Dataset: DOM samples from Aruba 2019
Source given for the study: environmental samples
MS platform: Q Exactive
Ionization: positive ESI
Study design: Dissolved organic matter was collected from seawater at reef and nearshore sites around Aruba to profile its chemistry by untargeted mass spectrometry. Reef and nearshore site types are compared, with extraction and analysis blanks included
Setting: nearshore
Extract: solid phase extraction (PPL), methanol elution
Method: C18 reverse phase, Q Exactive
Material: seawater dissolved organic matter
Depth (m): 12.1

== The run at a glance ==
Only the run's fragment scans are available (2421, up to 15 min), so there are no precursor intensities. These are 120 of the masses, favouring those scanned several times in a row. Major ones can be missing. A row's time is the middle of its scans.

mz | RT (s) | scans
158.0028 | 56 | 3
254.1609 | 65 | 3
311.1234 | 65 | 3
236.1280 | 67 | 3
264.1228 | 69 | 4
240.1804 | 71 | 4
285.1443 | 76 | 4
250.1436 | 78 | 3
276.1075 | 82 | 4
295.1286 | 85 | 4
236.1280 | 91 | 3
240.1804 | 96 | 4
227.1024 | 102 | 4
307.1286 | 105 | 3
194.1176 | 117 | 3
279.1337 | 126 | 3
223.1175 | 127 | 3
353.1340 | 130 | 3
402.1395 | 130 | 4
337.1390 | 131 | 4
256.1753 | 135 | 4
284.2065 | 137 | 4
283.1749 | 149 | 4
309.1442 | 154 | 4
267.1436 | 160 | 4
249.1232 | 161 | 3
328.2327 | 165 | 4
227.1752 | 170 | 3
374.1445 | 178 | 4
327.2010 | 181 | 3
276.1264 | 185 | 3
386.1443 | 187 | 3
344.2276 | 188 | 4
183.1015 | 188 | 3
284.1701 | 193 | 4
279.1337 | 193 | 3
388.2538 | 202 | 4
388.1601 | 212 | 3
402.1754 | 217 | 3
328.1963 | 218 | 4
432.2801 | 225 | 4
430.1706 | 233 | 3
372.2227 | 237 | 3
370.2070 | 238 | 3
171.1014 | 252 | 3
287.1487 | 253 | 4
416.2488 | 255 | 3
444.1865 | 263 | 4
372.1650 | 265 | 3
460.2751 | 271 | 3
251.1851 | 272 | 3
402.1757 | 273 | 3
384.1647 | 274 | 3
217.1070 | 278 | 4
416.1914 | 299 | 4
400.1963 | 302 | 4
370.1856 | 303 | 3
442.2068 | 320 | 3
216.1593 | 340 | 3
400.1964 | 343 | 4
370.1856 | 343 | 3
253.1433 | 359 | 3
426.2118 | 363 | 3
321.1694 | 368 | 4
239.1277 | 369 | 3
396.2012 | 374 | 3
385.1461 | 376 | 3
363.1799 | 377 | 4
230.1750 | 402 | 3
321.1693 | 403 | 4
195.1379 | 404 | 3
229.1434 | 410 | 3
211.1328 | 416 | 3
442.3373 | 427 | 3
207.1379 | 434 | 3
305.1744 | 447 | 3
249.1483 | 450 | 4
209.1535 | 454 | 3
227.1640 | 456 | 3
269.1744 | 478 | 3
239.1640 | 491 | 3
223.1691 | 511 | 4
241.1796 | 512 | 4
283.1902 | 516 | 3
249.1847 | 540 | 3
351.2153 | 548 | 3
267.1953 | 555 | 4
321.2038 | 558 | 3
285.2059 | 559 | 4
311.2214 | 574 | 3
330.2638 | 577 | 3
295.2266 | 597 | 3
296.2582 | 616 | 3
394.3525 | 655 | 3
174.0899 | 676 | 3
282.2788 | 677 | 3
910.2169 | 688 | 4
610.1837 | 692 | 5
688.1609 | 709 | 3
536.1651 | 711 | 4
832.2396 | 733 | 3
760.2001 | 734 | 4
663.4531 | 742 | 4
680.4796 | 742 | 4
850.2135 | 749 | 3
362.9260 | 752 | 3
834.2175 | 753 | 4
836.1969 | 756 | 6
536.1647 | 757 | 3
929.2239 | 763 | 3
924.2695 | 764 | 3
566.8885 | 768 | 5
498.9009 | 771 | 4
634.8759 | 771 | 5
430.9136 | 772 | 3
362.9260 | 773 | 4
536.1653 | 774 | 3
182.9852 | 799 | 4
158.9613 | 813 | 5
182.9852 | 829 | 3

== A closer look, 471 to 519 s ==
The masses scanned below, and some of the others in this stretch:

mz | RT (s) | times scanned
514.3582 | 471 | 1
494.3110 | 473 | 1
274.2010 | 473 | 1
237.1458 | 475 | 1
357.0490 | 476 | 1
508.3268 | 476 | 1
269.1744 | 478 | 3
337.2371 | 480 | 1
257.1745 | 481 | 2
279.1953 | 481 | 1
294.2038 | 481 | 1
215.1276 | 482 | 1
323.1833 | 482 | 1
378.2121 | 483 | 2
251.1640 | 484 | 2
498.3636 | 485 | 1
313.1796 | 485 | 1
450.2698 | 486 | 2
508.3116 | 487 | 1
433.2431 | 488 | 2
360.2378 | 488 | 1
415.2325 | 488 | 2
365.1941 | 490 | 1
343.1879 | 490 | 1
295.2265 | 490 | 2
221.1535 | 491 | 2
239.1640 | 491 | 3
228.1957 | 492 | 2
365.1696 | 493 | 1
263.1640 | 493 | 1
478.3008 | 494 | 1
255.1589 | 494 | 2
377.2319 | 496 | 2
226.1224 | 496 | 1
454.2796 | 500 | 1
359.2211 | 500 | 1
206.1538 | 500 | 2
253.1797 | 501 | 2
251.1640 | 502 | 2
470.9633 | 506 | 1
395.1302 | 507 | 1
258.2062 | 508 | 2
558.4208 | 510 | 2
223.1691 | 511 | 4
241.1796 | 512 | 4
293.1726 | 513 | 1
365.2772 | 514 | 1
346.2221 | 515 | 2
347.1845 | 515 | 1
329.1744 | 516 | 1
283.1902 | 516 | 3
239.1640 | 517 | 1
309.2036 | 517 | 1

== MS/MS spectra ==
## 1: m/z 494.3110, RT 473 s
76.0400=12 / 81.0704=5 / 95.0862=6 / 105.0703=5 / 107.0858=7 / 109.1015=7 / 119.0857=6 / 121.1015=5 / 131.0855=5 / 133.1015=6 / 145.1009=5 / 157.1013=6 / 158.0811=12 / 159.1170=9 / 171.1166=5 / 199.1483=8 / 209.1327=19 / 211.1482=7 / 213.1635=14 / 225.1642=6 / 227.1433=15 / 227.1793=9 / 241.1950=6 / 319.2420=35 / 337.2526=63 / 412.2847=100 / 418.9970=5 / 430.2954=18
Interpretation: C27H44NO7+; most likely C27H43NO7 as [M+H]+. No structure assigned. Confidence 0.88.
Annotated peaks:
  430.2954 C26H40NO4+ loss of CH2O2 + H2O
  412.2847 C26H38NO3+
  337.2526 C24H33O+
  319.2420 C24H31+
  241.1950 C18H25+
  227.1793 C17H23+
  227.1433 C16H19O+
  225.1642 C17H21+
  213.1635 C16H21+
  211.1482 C16H19+
  209.1327 C16H17+
  199.1483 C15H19+
  171.1166 C13H15+
  159.1170 C12H15+
  158.0811 C7H12NO3+
  157.1013 C12H13+
  145.1009 C11H13+
  133.1015 C10H13+
  131.0855 C10H11+
  121.1015 C9H13+
  119.0857 C9H11+
  109.1015 C8H13+
  107.0858 C8H11+
  105.0703 C8H9+
  95.0862 C7H11+
  81.0704 C6H9+
  76.0400 C2H6NO2+
Possible structures for C27H43NO7 [M+H]+ (probability):
  CC(CCC(=O)NCC(=O)O)C1CCC2C3C(O)CC4CC(OC=O)CCC4(C)C3CC(O)C12C (in silico), p=0.07
  CC(CCC(=O)NCC(=O)O)C1CCC2C3C(OC=O)CC4CC(O)CCC4(C)C3CC(O)C12C (in silico), p=0.03
  not listed, p=0.90

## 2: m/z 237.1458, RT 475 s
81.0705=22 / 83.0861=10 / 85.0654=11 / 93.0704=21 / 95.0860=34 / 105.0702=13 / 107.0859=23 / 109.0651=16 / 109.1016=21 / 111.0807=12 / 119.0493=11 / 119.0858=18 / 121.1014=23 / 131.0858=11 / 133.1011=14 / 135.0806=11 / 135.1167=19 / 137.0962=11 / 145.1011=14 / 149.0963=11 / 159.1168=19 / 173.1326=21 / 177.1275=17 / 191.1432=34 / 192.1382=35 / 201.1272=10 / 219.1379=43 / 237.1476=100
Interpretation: Tentative composition C12H22NaO3+. This spectrum alone may not be enough to confirm it. Confidence 0.77.
Annotated peaks:
  237.1476 C12H22NaO3+ precursor
  177.1275 C12H17O+
  159.1168 C12H15+
  149.0963 C10H13O+
  145.1011 C11H13+
  137.0962 C9H13O+
  135.1167 C10H15+
  135.0806 C9H11O+
  133.1011 C10H13+
  131.0858 C10H11+
  121.1014 C9H13+
  119.0858 C9H11+
  111.0807 C7H11O+
  109.1016 C8H13+
  109.0651 C7H9O+
  107.0859 C8H11+
  105.0702 C8H9+
  95.0860 C7H11+
  93.0704 C7H9+
  85.0654 C5H9O+
  83.0861 C6H11+
  81.0705 C6H9+

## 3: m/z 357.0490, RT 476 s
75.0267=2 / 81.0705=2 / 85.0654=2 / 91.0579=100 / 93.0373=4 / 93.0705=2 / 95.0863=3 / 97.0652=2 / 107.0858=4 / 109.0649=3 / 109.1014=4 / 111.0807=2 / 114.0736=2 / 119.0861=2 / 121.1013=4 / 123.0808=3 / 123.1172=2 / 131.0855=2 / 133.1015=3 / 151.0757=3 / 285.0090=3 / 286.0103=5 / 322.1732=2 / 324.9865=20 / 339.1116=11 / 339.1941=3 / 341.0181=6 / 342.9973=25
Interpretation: Tentative formulas, best first: C15H18ClN2O2S2+, score 0.12.

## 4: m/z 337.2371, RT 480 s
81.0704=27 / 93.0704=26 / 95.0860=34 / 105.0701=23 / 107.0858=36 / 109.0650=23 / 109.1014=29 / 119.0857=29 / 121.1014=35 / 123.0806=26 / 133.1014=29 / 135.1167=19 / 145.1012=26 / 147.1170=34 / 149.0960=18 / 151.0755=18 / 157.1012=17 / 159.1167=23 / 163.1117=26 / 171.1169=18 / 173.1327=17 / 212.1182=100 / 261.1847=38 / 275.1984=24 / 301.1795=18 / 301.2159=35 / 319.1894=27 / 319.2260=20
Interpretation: C20H33O4+; most likely C20H32O4 as [M+H]+. No structure assigned. Confidence 0.85.
Annotated peaks:
  301.2159 C20H29O2+ loss of 2 H2O
  261.1847 C17H25O2+ loss of C3H8O2
  173.1327 C13H17+
  171.1169 C13H15+
  163.1117 C11H15O+
  159.1167 C12H15+
  157.1012 C12H13+
  151.0755 C9H11O2+
  149.0960 C10H13O+
  147.1170 C11H15+
  145.1012 C11H13+
  135.1167 C10H15+
  133.1014 C10H13+
  123.0806 C8H11O+
  121.1014 C9H13+
  119.0857 C9H11+
  109.1014 C8H13+
  109.0650 C7H9O+
  107.0858 C8H11+
  105.0701 C8H9+
  95.0860 C7H11+
  93.0704 C7H9+
  81.0704 C6H9+

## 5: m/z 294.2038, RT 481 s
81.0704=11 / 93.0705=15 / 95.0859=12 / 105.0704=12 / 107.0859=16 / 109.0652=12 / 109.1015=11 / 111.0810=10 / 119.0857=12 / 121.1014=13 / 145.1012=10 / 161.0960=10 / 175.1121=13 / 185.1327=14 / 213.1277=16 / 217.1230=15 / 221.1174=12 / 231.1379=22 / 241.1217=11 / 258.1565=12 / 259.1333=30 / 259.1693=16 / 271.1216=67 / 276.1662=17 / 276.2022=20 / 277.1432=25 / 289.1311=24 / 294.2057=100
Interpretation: Composition C15H29NNaO3+; not identified further. This ion alone may not settle the call.

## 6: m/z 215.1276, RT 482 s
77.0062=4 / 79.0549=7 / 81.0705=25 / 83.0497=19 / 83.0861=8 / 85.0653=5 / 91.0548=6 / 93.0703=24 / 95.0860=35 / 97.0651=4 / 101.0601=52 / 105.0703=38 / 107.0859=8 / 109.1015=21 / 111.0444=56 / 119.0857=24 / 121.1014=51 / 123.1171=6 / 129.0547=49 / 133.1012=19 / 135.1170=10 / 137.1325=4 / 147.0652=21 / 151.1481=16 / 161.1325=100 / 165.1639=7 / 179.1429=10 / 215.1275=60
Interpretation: C11H19O4+; most likely C11H18O4 as [M+H]+. No structure assigned. Confidence 0.83.
Annotated peaks:
  215.1275 C11H19O4+ precursor
  147.0652 C6H11O4+ loss of C5H8
  135.1170 C10H15+ loss of CH4O4
  133.1012 C10H13+
  129.0547 C6H9O3+ loss of C5H10O
  123.1171 C9H15+ loss of C2H4O4
  121.1014 C9H13+ loss of C2H6O4
  119.0857 C9H11+
  111.0444 C6H7O2+
  109.1015 C8H13+
  107.0859 C8H11+
  105.0703 C8H9+
  101.0601 C5H9O2+
  97.0651 C6H9O+
  95.0860 C7H11+
  93.0703 C7H9+
  91.0548 C7H7+
  85.0653 C5H9O+
  83.0861 C6H11+
  83.0497 C5H7O+
  81.0705 C6H9+
  79.0549 C6H7+

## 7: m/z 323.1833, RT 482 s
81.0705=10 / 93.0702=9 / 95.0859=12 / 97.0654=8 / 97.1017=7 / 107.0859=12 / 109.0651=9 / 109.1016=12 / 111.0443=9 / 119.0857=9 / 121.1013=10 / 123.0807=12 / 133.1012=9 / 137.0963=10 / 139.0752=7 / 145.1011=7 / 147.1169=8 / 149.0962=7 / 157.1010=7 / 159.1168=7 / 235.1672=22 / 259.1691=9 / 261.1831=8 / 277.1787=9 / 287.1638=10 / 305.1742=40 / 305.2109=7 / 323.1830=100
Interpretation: Neutral losses: H2O to 305.1742, 2 H2O to 287.1638, CH2O2 to 277.1787. Low-mass fragments fit 159.1168 C12H15+, 157.1010 C12H13+, 147.1169 C11H15+, 145.1011 C11H13+, 137.0963 C9H13O+, 133.1012 C10H13+, 123.0807 C8H11O+, 121.1013 C9H13+, 119.0857 C9H11+, 111.0443 C6H7O2+, 109.1016 C8H13+, 109.0651 C7H9O+, 107.0859 C8H11+, 97.1017 C7H13+, 97.0654 C6H9O+, 95.0859 C7H11+, 93.0702 C7H9+.

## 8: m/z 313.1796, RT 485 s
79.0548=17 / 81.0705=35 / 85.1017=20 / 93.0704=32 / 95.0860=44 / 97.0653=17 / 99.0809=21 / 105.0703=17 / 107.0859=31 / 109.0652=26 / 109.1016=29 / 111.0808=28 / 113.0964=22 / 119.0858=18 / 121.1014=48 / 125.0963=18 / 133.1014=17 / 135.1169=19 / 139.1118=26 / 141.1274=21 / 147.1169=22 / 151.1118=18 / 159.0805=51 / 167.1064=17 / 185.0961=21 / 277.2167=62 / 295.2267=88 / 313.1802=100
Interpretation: Tentative composition C20H25O3+. Confidence 0.56.
Annotated peaks:
  313.1802 C20H25O3+ precursor
  185.0961 C13H13O+
  167.1064 C10H15O2+
  159.0805 C11H11O+
  151.1118 C10H15O+
  147.1169 C11H15+
  141.1274 C9H17O+
  139.1118 C9H15O+
  135.1169 C10H15+
  133.1014 C10H13+
  125.0963 C8H13O+
  121.1014 C9H13+
  119.0858 C9H11+
  113.0964 C7H13O+
  111.0808 C7H11O+
  109.1016 C8H13+
  109.0652 C7H9O+
  107.0859 C8H11+
  105.0703 C8H9+
  99.0809 C6H11O+
  97.0653 C6H9O+
  95.0860 C7H11+
  93.0704 C7H9+
  85.1017 C6H13+
  81.0705 C6H9+
  79.0548 C6H7+

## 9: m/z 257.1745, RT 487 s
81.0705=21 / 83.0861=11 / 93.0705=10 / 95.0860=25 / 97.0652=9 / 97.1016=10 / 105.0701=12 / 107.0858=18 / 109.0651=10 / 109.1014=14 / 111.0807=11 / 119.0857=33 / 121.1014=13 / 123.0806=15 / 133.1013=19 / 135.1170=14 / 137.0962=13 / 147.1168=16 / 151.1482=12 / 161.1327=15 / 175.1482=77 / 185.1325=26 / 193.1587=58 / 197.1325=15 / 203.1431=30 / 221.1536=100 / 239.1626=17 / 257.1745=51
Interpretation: C14H25O4+; most likely C14H24O4 as [M+H]+. No structure assigned. Confidence 0.95. Class: Fatty Acyls.
Annotated peaks:
  257.1745 C14H25O4+ precursor
  221.1536 C14H21O2+ loss of 2 H2O
  203.1431 C14H19O+ loss of 3 H2O
  193.1587 C13H21O+ loss of CH2O2 + H2O
  185.1325 C14H17+
  175.1482 C13H19+
  161.1327 C12H17+
  151.1482 C11H19+
  147.1168 C11H15+
  137.0962 C9H13O+
  135.1170 C10H15+
  133.1013 C10H13+
  123.0806 C8H11O+
  121.1014 C9H13+
  119.0857 C9H11+
  111.0807 C7H11O+
  109.1014 C8H13+
  109.0651 C7H9O+
  107.0858 C8H11+
  105.0701 C8H9+
  97.1016 C7H13+
  97.0652 C6H9O+
  95.0860 C7H11+
  93.0705 C7H9+
  83.0861 C6H11+
  81.0705 C6H9+

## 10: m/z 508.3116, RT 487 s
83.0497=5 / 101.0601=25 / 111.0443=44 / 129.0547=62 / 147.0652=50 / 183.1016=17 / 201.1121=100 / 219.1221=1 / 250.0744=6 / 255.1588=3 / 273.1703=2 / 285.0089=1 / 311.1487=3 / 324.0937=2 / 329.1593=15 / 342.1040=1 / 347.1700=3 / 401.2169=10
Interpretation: Likely O=C(CCCCC(=O)OCCCCOC(=O)CCCCC(=O)OCCCCO)OCCCCO (C24H42O10, [M+NH4]+). Confidence 0.78.
Annotated peaks:
  201.1121 C10H17O4+ (piece *C(=O)CCCCC(=O)OCCCCO)
  183.1016 C10H15O3+
  147.0652 C6H11O4+
  129.0547 C6H9O3+
  111.0443 C6H7O2+
  101.0601 C5H9O2+
  83.0497 C5H7O+
Possible structures for C24H42O10 [M+NH4]+ (probability):
  O=C(CCCCC(=O)OCCCCOC(=O)CCCCC(=O)OCCCCO)OCCCCO, p=0.78
  not listed, p=0.22

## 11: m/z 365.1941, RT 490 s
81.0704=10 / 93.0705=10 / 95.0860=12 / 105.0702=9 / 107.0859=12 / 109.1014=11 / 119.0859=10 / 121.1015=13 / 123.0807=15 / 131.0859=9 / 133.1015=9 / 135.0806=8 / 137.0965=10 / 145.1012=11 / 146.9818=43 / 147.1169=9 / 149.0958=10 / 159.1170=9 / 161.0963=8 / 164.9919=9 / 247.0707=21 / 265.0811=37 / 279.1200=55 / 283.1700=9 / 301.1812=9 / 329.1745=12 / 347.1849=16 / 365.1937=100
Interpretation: Neutral losses: H2O to 347.1849, 2 H2O to 329.1745. Low-mass fragments fit 159.1170 C12H15+, 149.0958 C10H13O+, 147.1169 C11H15+, 145.1012 C11H13+, 137.0965 C9H13O+, 135.0806 C9H11O+, 133.1015 C10H13+, 131.0859 C10H11+, 123.0807 C8H11O+, 121.1015 C9H13+, 119.0859 C9H11+, 109.1014 C8H13+, 107.0859 C8H11+, 105.0702 C8H9+, 95.0860 C7H11+, 93.0705 C7H9+, 81.0704 C6H9+.

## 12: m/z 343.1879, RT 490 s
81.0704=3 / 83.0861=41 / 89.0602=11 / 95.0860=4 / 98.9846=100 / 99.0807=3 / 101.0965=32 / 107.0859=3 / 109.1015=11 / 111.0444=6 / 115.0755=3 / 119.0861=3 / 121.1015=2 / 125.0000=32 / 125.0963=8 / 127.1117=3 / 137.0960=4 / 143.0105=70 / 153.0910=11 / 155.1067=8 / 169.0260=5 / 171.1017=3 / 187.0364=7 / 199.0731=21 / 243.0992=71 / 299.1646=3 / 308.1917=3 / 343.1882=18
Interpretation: [M+H]+ of C14H31O7P; best candidate, uncertain: bis(2-butoxyethyl) 2-hydroxyethyl phosphate, CCCCOCCOP(=O)(OCCO)OCCOCCCC. Confidence 0.62.
Annotated peaks:
  343.1882 C14H32O7P+ precursor
  243.0992 C8H20O6P+
  199.0731 C6H16O5P+
  187.0364 C4H12O6P+
  169.0260 C4H10O5P+
  155.1067 C9H15O2+
  153.0910 C9H13O2+
  143.0105 C2H8O5P+
  137.0960 C9H13O+
  125.0963 C8H13O+
  125.0000 C2H6O4P+
  111.0444 C6H7O2+
  109.1015 C8H13+
  101.0965 C6H13O+
  98.9846 H4O4P+
  95.0860 C7H11+
  89.0602 C4H9O2+
  83.0861 C6H11+
Possible structures for C14H31O7P [M+H]+ (probability):
  bis(2-butoxyethyl) 2-hydroxyethyl phosphate, CCCCOCCOP(=O)(OCCO)OCCOCCCC, p=0.62
  CCCCOCCOCCOP(=O)(O)OCCOCCCC (in silico), p=0.05
  not listed, p=0.33

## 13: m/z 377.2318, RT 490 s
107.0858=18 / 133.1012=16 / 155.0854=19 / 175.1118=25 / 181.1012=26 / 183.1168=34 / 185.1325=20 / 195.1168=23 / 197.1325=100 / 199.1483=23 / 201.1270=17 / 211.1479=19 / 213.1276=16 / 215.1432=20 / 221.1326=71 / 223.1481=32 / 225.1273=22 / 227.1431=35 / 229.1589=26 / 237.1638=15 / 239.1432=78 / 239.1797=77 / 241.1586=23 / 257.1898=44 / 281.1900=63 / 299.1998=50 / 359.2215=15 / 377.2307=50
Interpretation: C22H33O5+; most likely C22H32O5 as [M+H]+. No structure assigned. Confidence 0.85.
Annotated peaks:
  377.2307 C22H33O5+ precursor
  359.2215 C22H31O4+ loss of H2O
  281.1900 C20H25O+
  257.1898 C18H25O+
  241.1586 C17H21O+
  239.1797 C18H23+
  229.1589 C16H21O+
  227.1431 C16H19O+
  215.1432 C15H19O+
  213.1276 C15H17O+
  211.1479 C16H19+
  201.1270 C14H17O+
  199.1483 C15H19+
  197.1325 C15H17+
  195.1168 C15H15+
  185.1325 C14H17+
  183.1168 C14H15+
  181.1012 C14H13+
  175.1118 C12H15O+
  155.0854 C12H11+
  133.1012 C10H13+
  107.0858 C8H11+

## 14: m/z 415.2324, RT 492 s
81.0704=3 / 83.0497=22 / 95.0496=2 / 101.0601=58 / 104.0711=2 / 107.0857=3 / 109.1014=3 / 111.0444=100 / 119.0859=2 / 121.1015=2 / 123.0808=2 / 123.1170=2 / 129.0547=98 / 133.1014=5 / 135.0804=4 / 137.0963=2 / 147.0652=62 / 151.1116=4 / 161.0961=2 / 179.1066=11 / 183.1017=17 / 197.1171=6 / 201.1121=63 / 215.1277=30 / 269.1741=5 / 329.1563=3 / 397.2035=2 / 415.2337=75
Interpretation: C21H35O8+; most likely C21H34O8 as [M+H]+. No structure assigned. Confidence 0.84.
Annotated peaks:
  415.2337 C21H35O8+ precursor
  269.1741 C15H25O4+
  215.1277 C11H19O4+
  201.1121 C10H17O4+
  197.1171 C11H17O3+
  183.1017 C10H15O3+
  179.1066 C11H15O2+
  151.1116 C10H15O+
  147.0652 C6H11O4+
  133.1014 C10H13+
  129.0547 C6H9O3+
  111.0444 C6H7O2+
  101.0601 C5H9O2+
  83.0497 C5H7O+

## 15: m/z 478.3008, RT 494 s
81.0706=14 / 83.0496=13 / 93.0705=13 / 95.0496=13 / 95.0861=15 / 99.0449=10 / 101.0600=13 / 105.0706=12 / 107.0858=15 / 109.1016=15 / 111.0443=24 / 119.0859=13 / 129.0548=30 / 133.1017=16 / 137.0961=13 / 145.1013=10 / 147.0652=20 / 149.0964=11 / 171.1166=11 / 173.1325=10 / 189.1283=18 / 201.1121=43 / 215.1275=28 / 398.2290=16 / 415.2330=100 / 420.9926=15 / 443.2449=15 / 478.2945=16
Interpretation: C23H44NO9+; most likely C23H40O9 as [M+NH4]+. No structure assigned. A better scan would help confirm this. Confidence 0.81.
Annotated peaks:
  415.2330 C21H35O8+
  215.1275 C11H19O4+
  201.1121 C10H17O4+
  189.1283 C13H17O+
  173.1325 C13H17+
  171.1166 C13H15+
  149.0964 C10H13O+
  147.0652 C6H11O4+
  145.1013 C11H13+
  137.0961 C9H13O+
  133.1017 C10H13+
  129.0548 C6H9O3+
  119.0859 C9H11+
  111.0443 C6H7O2+
  109.1016 C8H13+
  107.0858 C8H11+
  105.0706 C8H9+
  101.0600 C5H9O2+
  99.0449 C5H7O2+
  95.0861 C7H11+
  95.0496 C6H7O+
  93.0705 C7H9+
  83.0496 C5H7O+
  81.0706 C6H9+

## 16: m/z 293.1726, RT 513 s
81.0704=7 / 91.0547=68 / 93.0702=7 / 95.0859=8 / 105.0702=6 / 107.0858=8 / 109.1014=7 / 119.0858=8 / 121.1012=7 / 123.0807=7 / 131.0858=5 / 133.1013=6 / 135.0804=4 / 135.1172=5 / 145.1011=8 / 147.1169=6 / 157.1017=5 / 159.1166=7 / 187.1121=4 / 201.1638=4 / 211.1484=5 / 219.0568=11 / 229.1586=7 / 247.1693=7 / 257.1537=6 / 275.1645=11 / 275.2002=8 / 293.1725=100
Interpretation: C15H26NaO4+; most likely C15H26O4 as [M+Na]+. No structure assigned. Confidence 0.86.
Annotated peaks:
  293.1725 C15H26NaO4+ precursor
  201.1638 C15H21+
  187.1121 C13H15O+
  159.1166 C12H15+
  157.1017 C12H13+
  147.1169 C11H15+
  145.1011 C11H13+
  135.1172 C10H15+
  135.0804 C9H11O+
  133.1013 C10H13+
  131.0858 C10H11+
  123.0807 C8H11O+
  121.1012 C9H13+
  119.0858 C9H11+
  109.1014 C8H13+
  107.0858 C8H11+
  105.0702 C8H9+
  95.0859 C7H11+
  93.0702 C7H9+
  91.0547 C7H7+
  81.0704 C6H9+

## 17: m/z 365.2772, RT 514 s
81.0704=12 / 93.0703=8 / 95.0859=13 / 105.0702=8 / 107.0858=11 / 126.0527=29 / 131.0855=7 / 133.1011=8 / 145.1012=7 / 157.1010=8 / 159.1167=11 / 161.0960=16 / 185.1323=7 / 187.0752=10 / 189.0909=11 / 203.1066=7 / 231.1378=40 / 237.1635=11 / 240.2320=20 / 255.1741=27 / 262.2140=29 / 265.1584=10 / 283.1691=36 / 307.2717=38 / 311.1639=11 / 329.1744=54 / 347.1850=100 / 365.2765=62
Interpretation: Tentative composition C19H38N2NaO3+. A better scan would help confirm this.

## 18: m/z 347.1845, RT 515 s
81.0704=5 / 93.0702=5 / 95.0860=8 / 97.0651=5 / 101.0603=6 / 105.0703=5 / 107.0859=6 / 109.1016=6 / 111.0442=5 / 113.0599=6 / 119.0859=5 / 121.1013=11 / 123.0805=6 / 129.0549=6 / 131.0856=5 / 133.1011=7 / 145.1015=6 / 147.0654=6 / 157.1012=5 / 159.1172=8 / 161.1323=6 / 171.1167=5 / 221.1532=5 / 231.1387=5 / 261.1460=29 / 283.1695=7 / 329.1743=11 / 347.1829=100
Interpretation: Neutral losses: H2O to 329.1743, CH2O2 + H2O to 283.1695. Low-mass fragments fit 171.1167 C13H15+, 161.1323 C12H17+, 159.1172 C12H15+, 157.1012 C12H13+, 147.0654 C6H11O4+, 145.1015 C11H13+, 133.1011 C10H13+, 131.0856 C10H11+, 129.0549 C6H9O3+, 123.0805 C8H11O+, 121.1013 C9H13+, 119.0859 C9H11+, 113.0599 C6H9O2+, 111.0442 C6H7O2+, 109.1016 C8H13+, 107.0859 C8H11+, 105.0703 C8H9+, 101.0603 C5H9O2+, 97.0651 C6H9O+, 95.0860 C7H11+, 93.0702 C7H9+, 81.0704 C6H9+.

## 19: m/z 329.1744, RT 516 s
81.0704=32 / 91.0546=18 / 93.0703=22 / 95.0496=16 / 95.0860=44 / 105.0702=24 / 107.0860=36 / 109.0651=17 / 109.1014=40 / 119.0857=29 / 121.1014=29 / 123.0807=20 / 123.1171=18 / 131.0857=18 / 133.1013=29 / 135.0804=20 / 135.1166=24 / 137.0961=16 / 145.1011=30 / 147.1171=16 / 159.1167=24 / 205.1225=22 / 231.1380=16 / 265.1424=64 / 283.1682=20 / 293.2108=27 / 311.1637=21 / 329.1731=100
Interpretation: Neutral losses: H2O to 311.1637. Low-mass fragments fit 159.1167 C12H15+, 147.1171 C11H15+, 145.1011 C11H13+, 137.0961 C9H13O+, 135.1166 C10H15+, 135.0804 C9H11O+, 133.1013 C10H13+, 131.0857 C10H11+, 123.1171 C9H15+, 123.0807 C8H11O+, 121.1014 C9H13+, 119.0857 C9H11+, 109.1014 C8H13+, 109.0651 C7H9O+, 107.0860 C8H11+, 105.0702 C8H9+, 95.0860 C7H11+, 95.0496 C6H7O+, 93.0703 C7H9+, 91.0546 C7H7+, 81.0704 C6H9+. Commonly read as 91.0546 (benzyl or tropylium), though other structures fit.

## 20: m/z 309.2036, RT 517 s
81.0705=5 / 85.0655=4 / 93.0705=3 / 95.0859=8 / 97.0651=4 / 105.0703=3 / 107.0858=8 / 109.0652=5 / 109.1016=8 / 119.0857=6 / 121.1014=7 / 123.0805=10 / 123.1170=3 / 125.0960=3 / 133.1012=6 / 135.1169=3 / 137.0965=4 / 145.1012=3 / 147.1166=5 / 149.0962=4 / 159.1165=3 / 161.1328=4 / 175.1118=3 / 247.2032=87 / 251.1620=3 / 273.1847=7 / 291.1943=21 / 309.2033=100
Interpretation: Neutral losses: H2O to 291.1943. Low-mass fragments fit 109.1016 C8H13+, 109.0652 C7H9O+, 107.0858 C8H11+, 95.0859 C7H11+, 81.0705 C6H9+. Tentative formulas, best first: C16H30NaO4+, score 0.28.

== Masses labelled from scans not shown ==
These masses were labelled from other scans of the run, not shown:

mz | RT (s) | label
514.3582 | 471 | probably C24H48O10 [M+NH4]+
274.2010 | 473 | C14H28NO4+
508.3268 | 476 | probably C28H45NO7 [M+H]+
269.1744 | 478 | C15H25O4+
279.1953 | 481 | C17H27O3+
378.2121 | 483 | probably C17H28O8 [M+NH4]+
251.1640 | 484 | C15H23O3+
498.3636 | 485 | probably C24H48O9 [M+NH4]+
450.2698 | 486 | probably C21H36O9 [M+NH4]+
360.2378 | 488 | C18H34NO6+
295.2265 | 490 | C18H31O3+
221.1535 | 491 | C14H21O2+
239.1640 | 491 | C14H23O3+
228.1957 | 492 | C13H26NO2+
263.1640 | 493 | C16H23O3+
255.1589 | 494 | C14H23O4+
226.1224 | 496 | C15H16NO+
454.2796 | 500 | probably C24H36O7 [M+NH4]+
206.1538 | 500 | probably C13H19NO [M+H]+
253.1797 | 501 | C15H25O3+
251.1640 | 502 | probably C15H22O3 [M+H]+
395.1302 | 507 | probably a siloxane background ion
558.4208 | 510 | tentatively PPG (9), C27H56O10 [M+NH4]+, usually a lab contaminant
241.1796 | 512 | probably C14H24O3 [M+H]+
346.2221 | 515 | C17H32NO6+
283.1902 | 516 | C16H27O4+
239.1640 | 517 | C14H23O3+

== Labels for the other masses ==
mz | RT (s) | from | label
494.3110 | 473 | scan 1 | probably C27H43NO7 [M+H]+
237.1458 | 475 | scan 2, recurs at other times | tentatively C12H22NaO3+ (perhaps background, or a peak's tail)
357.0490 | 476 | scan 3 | unknown
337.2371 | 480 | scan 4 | probably C20H32O4 [M+H]+
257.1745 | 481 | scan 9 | probably C14H24O4 [M+H]+
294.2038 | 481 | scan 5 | probably C15H29NNaO3+
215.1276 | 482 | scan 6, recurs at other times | probably C11H18O4 [M+H]+ (perhaps background, or a peak's tail)
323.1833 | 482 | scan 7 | unknown
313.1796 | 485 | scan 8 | tentatively C20H25O3+
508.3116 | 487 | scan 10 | likely O=C(CCCCC(=O)OCCCCOC(=O)CCCCC(=O)OCCCCO)OCCCCO, C24H42O10 [M+NH4]+, usually a lab contaminant
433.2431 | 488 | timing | probably [M+H]+ of the molecule that gives 450.2698 (C21H36O9)
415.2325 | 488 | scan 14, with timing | probably [M+H-H2O]+ of the molecule that gives 450.2698 (C21H36O9)
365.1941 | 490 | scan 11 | unknown
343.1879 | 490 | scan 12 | tentatively bis(2-butoxyethyl) 2-hydroxyethyl phosphate, C14H31O7P [M+H]+, usually a lab contaminant
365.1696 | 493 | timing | probably [M+Na]+ of the molecule that gives 343.1879 (tentatively bis(2-butoxyethyl) 2-hydroxyethyl phosphate), usually a lab contaminant
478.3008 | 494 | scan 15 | probably C23H40O9 [M+NH4]+
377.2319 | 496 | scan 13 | probably C22H32O5 [M+H]+
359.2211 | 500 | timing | probably [M+H-H2O]+ of the molecule that gives 377.2319 (C22H32O5)
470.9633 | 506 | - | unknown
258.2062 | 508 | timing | probably [M+NH4]+ of the molecule that gives 241.1796 (C14H24O3)
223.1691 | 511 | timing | probably [M+H-H2O]+ of the molecule that gives 241.1796 (C14H24O3)
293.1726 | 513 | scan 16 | probably C15H26O4 [M+Na]+
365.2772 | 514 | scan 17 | tentatively C19H38N2NaO3+
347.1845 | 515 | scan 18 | unknown
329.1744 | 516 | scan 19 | unknown
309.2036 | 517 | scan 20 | unknown

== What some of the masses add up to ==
- At 486 s, 3 masses probably come from one molecule, C21H36O9: 450.2698 [M+NH4]+, 433.2431 [M+H]+ and 415.2325 [M+H-H2O]+.
- At 490 s, 2 masses probably come from one molecule, tentatively bis(2-butoxyethyl) 2-hydroxyethyl phosphate (C14H31O7P), usually a lab contaminant: 343.1879 [M+H]+ and 365.1696 [M+Na]+.
- At 496 s, 2 masses probably come from one molecule, C22H32O5: 377.2319 [M+H]+ and 359.2211 [M+H-H2O]+.
- At 512 s, 3 masses probably come from one molecule, C14H24O3: 241.1796 [M+H]+, 258.2062 [M+NH4]+ and 223.1691 [M+H-H2O]+.